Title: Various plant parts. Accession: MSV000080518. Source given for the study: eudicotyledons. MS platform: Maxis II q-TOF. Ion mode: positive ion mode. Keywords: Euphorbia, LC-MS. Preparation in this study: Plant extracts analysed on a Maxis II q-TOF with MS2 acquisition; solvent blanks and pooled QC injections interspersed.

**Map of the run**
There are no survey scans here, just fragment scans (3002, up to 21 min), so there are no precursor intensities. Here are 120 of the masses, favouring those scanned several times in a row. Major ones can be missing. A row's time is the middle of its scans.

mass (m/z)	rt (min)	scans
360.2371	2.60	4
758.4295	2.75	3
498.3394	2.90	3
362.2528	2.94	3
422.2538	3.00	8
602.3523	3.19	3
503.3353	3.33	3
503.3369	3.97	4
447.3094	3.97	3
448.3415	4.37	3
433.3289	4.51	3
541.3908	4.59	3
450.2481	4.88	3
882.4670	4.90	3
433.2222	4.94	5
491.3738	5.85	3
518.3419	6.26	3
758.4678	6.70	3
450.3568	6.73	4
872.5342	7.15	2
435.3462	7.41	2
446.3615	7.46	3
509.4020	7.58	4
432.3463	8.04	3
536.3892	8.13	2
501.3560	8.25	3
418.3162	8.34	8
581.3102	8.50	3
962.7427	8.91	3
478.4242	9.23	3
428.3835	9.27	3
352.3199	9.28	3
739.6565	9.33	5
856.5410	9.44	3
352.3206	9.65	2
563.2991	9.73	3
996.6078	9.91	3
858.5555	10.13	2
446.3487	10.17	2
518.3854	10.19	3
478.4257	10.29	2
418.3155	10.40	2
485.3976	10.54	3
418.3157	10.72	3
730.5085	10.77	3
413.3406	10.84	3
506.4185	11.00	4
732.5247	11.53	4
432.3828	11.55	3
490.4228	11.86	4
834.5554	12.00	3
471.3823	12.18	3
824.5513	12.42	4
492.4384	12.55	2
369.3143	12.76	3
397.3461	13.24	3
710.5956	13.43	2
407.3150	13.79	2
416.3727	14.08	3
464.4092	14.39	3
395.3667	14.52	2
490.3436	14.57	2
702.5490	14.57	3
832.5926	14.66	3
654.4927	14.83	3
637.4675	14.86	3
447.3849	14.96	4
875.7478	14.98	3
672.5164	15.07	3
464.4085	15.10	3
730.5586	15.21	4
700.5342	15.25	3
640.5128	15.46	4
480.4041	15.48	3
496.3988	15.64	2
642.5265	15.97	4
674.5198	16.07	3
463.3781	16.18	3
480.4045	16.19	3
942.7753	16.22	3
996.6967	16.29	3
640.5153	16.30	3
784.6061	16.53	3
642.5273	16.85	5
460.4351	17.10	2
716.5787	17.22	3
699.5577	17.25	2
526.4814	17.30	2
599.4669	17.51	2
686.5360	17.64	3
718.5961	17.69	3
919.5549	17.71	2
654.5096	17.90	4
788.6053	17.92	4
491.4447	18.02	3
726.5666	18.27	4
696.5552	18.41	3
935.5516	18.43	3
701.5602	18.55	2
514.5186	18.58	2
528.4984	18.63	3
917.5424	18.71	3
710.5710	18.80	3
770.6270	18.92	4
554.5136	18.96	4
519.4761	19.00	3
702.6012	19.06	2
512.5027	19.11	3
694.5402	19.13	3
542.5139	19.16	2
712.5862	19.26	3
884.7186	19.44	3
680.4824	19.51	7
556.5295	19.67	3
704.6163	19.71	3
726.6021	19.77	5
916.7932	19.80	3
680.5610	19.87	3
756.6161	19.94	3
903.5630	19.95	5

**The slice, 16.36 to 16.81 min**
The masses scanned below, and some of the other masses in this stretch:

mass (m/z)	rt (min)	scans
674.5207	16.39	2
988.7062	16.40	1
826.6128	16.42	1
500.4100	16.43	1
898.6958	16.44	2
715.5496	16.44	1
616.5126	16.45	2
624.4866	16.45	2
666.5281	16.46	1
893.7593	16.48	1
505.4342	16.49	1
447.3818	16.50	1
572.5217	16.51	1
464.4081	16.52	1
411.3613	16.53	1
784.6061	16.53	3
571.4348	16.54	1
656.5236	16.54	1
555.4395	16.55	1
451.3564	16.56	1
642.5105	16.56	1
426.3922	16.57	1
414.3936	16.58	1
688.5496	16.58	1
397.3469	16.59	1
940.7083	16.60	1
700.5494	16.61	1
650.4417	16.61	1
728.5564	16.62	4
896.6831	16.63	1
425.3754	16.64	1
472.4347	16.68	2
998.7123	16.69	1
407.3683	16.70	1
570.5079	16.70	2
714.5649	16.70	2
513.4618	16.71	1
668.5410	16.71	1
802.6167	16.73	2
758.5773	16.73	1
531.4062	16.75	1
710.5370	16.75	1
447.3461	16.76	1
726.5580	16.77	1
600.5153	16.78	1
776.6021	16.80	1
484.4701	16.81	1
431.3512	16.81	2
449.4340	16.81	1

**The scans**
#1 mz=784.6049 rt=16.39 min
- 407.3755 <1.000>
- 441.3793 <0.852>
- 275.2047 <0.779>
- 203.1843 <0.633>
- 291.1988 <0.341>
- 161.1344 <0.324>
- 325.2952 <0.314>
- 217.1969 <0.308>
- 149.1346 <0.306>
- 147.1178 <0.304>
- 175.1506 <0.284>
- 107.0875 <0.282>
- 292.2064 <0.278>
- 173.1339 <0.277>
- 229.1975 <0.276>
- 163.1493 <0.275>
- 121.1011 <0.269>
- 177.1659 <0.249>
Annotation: Best ion formula, uncertain: C48H82NO7+.
Annotated peaks:
173.1339 = C13H17+
217.1969 = C16H25+
292.2064 = C21H26N+

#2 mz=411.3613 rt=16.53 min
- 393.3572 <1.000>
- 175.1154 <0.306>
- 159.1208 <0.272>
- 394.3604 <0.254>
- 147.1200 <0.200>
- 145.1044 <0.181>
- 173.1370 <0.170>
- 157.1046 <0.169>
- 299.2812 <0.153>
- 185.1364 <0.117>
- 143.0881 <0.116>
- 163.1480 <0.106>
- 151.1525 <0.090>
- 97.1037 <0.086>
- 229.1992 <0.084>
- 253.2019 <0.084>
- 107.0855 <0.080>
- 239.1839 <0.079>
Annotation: Unassigned.

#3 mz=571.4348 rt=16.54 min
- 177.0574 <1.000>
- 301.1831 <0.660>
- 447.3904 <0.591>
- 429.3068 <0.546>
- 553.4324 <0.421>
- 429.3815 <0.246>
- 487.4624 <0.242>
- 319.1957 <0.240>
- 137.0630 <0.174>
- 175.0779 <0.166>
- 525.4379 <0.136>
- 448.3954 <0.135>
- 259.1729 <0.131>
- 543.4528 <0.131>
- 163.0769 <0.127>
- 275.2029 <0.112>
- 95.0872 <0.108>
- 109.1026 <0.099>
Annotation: Best ion formula, uncertain: C34H60NaO5+. This ion alone may not settle the call. Some main peaks are unassigned, so the spectrum may be mixed.

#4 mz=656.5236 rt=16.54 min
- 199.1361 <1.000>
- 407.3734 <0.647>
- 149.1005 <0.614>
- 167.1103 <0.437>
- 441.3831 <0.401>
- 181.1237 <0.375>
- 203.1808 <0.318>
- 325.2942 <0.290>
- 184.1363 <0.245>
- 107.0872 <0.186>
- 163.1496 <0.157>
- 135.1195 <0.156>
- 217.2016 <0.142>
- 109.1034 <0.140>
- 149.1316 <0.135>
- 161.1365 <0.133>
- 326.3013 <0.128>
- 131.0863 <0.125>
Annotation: Best ion formula, uncertain: C41H70NO5+.
Annotated peaks:
107.0872 = C8H11+
131.0863 = C10H11+
181.1237 = C11H17O2+
203.1808 = C15H23+
326.3013 = C20H40NO2+
Candidates for C41H69NO5 [M+H]+, with the chance of each:
C=C(CO)C1CCC2(C(=O)NCCCCCCCCCCC(=O)O)CCC3(C)C(CCC4C5(C)CCC(O)C(C)(C)C5CCC43C)C12, p=19%
C=C(C)C1CCC2(C(=O)NCCCCCCCCCCC(=O)O)CCC3(C)C(CCC4C5(C)CC(O)C(O)C(C)(C)C5CCC43C)C12, p=10%
something else, p=71%

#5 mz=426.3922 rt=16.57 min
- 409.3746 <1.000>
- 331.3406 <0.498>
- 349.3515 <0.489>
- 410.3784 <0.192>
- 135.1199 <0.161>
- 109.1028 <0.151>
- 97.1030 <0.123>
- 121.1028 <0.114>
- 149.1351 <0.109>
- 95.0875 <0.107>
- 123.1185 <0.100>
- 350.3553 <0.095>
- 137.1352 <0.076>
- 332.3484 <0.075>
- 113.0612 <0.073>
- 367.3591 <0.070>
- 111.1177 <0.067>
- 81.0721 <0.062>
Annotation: Small ions: 113.0612 C6H9O2+, 111.1177 C8H15+, 109.1028 C8H13+.

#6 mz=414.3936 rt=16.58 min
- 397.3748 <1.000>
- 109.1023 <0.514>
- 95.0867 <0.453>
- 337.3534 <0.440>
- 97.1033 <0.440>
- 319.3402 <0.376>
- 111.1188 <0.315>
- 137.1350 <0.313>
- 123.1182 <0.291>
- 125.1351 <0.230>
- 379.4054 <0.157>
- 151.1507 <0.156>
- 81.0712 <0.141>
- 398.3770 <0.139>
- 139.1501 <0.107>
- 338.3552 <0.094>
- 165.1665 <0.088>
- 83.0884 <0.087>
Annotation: Best ion formula, uncertain: C25H52NO3+. A better scan would help confirm this. Some main peaks are unassigned, so the spectrum may be mixed.

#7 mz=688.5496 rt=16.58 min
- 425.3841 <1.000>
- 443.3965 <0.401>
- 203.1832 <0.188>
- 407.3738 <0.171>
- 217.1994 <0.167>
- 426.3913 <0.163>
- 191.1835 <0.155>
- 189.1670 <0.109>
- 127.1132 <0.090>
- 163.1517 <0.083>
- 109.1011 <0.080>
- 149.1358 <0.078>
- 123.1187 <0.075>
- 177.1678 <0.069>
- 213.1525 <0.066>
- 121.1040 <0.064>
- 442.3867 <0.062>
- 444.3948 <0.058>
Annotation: Best ion formula, uncertain: C42H74NO6+.
Annotated peaks:
109.1011 = C8H13+
127.1132 = C8H15O+
426.3913 = C26H52NO3+
442.3867 = C26H52NO4+

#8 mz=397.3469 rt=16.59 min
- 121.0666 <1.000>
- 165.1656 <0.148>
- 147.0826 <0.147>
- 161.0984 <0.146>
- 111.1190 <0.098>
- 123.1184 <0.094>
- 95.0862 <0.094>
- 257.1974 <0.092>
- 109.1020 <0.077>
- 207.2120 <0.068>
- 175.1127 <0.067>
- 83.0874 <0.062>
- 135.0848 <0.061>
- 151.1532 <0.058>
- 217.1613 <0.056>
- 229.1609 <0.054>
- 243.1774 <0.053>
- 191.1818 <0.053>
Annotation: Small ions: 109.1020 C8H13+, 95.0862 C7H11+.

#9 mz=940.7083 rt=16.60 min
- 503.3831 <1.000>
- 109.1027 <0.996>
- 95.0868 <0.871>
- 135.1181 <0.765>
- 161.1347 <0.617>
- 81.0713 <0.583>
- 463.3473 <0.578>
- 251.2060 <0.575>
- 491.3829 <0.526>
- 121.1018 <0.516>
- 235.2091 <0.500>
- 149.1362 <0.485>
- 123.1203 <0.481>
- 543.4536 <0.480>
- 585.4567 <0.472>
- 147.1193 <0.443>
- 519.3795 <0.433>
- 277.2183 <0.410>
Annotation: Small ions: 109.1027 C8H13+, 95.0868 C7H11+, 81.0713 C6H9+.

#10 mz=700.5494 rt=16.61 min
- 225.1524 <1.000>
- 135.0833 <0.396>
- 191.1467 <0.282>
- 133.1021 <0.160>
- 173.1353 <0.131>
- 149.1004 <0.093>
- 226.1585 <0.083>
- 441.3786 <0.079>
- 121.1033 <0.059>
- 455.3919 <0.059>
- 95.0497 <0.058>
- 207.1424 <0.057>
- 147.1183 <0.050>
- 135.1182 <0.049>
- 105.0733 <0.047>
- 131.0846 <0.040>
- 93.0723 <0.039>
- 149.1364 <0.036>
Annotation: Best ion formula, uncertain: C43H74NO6+.
Annotated peaks:
95.0497 = C6H7O+
131.0846 = C10H11+
455.3919 = C31H51O2+

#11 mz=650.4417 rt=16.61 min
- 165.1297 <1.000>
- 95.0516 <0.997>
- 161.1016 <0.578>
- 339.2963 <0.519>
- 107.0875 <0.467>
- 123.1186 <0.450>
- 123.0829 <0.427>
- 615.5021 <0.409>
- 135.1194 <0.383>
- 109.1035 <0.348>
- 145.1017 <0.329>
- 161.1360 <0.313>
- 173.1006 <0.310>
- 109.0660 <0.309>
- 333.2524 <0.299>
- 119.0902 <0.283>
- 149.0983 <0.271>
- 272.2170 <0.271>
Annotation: Best ion formula, uncertain: C40H60NO6+. This ion alone may not settle the call. Some main peaks are unassigned, so the spectrum may be mixed.

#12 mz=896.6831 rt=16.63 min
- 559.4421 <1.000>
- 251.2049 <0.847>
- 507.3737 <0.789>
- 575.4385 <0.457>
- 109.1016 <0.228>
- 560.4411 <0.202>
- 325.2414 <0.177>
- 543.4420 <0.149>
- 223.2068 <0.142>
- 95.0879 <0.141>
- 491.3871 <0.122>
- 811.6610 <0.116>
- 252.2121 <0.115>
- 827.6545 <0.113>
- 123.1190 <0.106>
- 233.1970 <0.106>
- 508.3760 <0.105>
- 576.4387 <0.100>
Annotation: Small ions: 109.1016 C8H13+.

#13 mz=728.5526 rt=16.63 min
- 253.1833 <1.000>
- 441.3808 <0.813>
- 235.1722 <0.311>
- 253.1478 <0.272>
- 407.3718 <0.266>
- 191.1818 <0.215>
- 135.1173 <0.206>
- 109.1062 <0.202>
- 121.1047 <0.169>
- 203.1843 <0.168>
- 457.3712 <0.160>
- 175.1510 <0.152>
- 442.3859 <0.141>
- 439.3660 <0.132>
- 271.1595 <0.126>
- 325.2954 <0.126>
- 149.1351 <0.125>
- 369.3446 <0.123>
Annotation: Not annotated.

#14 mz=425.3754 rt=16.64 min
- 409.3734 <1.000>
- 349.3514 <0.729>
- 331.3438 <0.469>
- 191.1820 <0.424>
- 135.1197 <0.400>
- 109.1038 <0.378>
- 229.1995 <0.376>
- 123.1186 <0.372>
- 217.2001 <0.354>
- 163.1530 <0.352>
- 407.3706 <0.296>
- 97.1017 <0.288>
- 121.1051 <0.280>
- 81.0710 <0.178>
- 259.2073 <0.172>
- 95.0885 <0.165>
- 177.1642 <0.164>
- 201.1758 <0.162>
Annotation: Small ions: 97.1017 C7H13+, 81.0710 C6H9+.

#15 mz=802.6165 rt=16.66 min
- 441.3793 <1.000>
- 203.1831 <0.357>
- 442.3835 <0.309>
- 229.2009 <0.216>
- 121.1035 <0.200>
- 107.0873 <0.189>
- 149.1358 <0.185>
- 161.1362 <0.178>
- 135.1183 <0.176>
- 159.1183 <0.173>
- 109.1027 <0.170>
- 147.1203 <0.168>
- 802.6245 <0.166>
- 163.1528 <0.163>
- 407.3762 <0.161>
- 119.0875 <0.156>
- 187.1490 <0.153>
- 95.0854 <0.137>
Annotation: Best ion formula, uncertain: C48H84NO8+.

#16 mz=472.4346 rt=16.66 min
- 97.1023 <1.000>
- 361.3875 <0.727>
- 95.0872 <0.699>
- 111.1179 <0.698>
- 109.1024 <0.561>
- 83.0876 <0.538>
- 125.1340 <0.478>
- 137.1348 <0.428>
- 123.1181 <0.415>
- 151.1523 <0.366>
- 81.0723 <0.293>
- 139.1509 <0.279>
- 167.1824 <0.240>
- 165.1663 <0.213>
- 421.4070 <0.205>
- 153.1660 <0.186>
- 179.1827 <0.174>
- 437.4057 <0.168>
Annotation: Likely formula C28H54O4 ([M+NH4]+, ion C28H58NO4+).

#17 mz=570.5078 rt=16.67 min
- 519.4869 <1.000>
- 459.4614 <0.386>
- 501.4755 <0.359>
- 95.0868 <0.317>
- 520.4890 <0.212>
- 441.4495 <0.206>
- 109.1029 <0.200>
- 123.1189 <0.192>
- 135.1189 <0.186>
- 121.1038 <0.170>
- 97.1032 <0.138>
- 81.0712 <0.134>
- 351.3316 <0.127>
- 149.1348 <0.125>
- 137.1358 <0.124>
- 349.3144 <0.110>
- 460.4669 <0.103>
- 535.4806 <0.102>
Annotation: Composition C34H68NO5+; not identified further.

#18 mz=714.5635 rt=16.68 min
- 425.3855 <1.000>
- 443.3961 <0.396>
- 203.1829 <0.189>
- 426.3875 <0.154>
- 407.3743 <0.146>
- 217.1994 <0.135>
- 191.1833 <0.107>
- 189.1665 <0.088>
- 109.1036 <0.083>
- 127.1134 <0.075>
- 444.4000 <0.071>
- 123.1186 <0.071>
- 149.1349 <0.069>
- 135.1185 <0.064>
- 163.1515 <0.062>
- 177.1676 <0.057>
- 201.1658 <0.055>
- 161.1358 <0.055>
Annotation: Composition C44H76NO6+; not identified further. A better scan would help confirm this.
Annotated peaks:
127.1134 = C8H15O+
201.1658 = C15H21+

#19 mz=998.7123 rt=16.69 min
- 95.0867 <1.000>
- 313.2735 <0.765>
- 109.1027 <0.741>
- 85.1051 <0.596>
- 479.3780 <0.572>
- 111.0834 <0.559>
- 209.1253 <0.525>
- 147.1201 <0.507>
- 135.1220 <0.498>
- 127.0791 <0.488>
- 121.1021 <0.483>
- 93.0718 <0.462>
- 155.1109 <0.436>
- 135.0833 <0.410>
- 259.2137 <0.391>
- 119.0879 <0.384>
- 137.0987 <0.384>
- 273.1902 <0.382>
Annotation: Small ions: 109.1027 C8H13+, 95.0867 C7H11+.

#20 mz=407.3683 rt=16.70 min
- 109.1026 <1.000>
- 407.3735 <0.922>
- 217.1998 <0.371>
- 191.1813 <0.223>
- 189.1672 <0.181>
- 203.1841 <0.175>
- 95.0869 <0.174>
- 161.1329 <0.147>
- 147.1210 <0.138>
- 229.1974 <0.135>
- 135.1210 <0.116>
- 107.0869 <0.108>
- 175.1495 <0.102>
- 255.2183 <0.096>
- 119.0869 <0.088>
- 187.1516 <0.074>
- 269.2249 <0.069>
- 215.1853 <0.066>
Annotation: Small ions: 109.1026 C8H13+, 107.0869 C8H11+, 95.0869 C7H11+.

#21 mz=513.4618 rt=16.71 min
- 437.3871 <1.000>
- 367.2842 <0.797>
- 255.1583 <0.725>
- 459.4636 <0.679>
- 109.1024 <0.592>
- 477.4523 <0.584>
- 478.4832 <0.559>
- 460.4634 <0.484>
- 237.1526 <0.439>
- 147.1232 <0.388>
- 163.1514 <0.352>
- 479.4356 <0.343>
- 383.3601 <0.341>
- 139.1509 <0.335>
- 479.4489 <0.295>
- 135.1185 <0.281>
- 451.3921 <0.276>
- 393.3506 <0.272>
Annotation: Composition C30H61N2O4+; not identified further. This ion alone may not settle the call.
Annotated peaks:
109.1024 = C8H13+
255.1583 = C14H23O4+
383.3601 = C23H47N2O2+
451.3921 = C27H51N2O3+

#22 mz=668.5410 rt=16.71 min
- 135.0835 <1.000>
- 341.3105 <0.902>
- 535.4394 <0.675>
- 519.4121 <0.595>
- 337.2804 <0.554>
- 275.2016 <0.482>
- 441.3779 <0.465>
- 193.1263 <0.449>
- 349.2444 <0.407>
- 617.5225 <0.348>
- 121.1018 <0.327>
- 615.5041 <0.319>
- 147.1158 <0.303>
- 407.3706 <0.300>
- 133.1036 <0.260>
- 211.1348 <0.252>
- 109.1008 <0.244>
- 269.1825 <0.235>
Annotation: Best ion formula, uncertain: C39H74NO7+. A better scan would help confirm this.
Annotated peaks:
109.1008 = C8H13+
275.2016 = C18H27O2+
535.4394 = C33H59O5+

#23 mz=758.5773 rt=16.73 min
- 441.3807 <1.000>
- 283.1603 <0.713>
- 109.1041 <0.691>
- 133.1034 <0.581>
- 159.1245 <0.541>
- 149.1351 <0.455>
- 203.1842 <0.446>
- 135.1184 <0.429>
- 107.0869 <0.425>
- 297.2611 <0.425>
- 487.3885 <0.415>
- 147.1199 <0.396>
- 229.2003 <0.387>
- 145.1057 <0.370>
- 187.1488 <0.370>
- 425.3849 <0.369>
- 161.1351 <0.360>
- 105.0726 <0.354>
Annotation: Small ions: 107.0869 C8H11+.

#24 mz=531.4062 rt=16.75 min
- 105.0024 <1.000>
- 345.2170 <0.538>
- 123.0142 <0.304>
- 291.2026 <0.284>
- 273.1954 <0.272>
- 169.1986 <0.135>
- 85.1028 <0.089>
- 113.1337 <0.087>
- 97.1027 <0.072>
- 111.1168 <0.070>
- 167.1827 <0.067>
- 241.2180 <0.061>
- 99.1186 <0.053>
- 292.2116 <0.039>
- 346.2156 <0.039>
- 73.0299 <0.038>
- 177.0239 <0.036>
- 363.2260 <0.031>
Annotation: Small ions: 113.1337 C8H17+, 111.1168 C8H15+, 97.1027 C7H13+, 85.1028 C6H13+.

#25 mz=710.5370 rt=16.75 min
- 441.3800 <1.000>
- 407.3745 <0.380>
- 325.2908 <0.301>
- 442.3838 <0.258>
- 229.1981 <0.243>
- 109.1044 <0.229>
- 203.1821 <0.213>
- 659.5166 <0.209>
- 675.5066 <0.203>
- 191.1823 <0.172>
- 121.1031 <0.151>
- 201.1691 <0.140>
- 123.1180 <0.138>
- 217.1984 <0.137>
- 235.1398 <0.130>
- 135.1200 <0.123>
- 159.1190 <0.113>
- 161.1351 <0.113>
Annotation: Best ion formula, uncertain: C44H72NO6+. A better scan would help confirm this.

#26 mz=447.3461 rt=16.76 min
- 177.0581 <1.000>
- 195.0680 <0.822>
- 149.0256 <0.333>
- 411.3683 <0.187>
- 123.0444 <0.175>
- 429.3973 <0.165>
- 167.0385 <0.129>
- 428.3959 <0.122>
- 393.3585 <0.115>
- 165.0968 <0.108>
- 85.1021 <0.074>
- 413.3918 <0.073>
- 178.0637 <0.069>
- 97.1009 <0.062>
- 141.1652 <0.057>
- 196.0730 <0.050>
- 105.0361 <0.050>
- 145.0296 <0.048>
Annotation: Composition C28H47O4+; not identified further. A better scan would help confirm this. Some main peaks are unassigned, so the spectrum may be mixed.

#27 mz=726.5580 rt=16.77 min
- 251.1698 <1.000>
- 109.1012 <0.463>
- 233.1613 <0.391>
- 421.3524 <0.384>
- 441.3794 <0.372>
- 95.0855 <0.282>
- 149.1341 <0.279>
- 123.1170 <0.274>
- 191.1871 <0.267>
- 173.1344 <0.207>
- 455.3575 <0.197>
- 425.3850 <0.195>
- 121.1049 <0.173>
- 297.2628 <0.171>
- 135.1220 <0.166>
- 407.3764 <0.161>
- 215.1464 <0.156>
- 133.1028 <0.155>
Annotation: Not annotated.

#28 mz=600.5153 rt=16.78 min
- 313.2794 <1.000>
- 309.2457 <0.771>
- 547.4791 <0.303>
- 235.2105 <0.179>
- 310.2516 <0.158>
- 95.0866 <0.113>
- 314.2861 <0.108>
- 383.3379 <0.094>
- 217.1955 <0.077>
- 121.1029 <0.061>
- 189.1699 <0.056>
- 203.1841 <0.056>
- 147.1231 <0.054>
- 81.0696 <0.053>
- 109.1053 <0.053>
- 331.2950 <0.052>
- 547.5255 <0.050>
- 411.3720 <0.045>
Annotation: Best ion formula, uncertain: C35H70NO6+. A better scan would help confirm this.
Annotated peaks:
81.0696 = C6H9+
95.0866 = C7H11+
217.1955 = C16H25+
314.2861 = C22H36N+

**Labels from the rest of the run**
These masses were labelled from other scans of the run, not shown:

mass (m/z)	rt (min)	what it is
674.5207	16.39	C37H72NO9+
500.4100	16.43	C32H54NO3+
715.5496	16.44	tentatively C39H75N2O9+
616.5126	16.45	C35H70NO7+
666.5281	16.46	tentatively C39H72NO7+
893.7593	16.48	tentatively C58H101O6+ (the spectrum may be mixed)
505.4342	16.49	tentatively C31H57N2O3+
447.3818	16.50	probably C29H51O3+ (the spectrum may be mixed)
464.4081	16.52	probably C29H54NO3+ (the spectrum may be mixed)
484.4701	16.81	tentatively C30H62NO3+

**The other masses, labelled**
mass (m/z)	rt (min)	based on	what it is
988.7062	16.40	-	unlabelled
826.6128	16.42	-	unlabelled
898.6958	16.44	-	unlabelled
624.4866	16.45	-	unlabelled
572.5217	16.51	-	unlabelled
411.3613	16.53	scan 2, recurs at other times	unlabelled (perhaps background, or a peak's tail)
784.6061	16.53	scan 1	tentatively C48H82NO7+
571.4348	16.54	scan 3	tentatively C34H60NaO5+ (the spectrum may be mixed)
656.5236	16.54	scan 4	tentatively C41H70NO5+
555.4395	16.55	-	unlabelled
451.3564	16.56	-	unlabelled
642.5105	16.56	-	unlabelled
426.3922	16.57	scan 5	unlabelled
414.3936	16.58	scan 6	tentatively C25H52NO3+ (the spectrum may be mixed)
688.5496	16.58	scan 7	tentatively C42H74NO6+
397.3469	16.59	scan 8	unlabelled
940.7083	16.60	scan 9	unlabelled
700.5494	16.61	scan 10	tentatively C43H74NO6+
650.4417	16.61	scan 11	tentatively C40H60NO6+ (the spectrum may be mixed)
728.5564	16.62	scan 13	unlabelled
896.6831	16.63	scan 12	unlabelled
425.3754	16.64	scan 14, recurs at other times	unlabelled (perhaps background, or a peak's tail)
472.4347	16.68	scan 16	probably C28H54O4 [M+NH4]+
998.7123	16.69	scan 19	unlabelled
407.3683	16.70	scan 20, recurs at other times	unlabelled (perhaps background, or a peak's tail)
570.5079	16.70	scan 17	probably C34H68NO5+
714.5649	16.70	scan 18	probably C44H76NO6+
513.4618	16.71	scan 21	probably C30H61N2O4+
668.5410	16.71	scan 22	tentatively C39H74NO7+
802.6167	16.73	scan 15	tentatively C48H84NO8+
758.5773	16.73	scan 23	unlabelled
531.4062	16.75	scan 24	unlabelled
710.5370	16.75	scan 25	tentatively C44H72NO6+
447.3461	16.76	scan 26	probably C28H47O4+ (the spectrum may be mixed)
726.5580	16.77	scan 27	unlabelled
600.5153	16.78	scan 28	tentatively C35H70NO6+
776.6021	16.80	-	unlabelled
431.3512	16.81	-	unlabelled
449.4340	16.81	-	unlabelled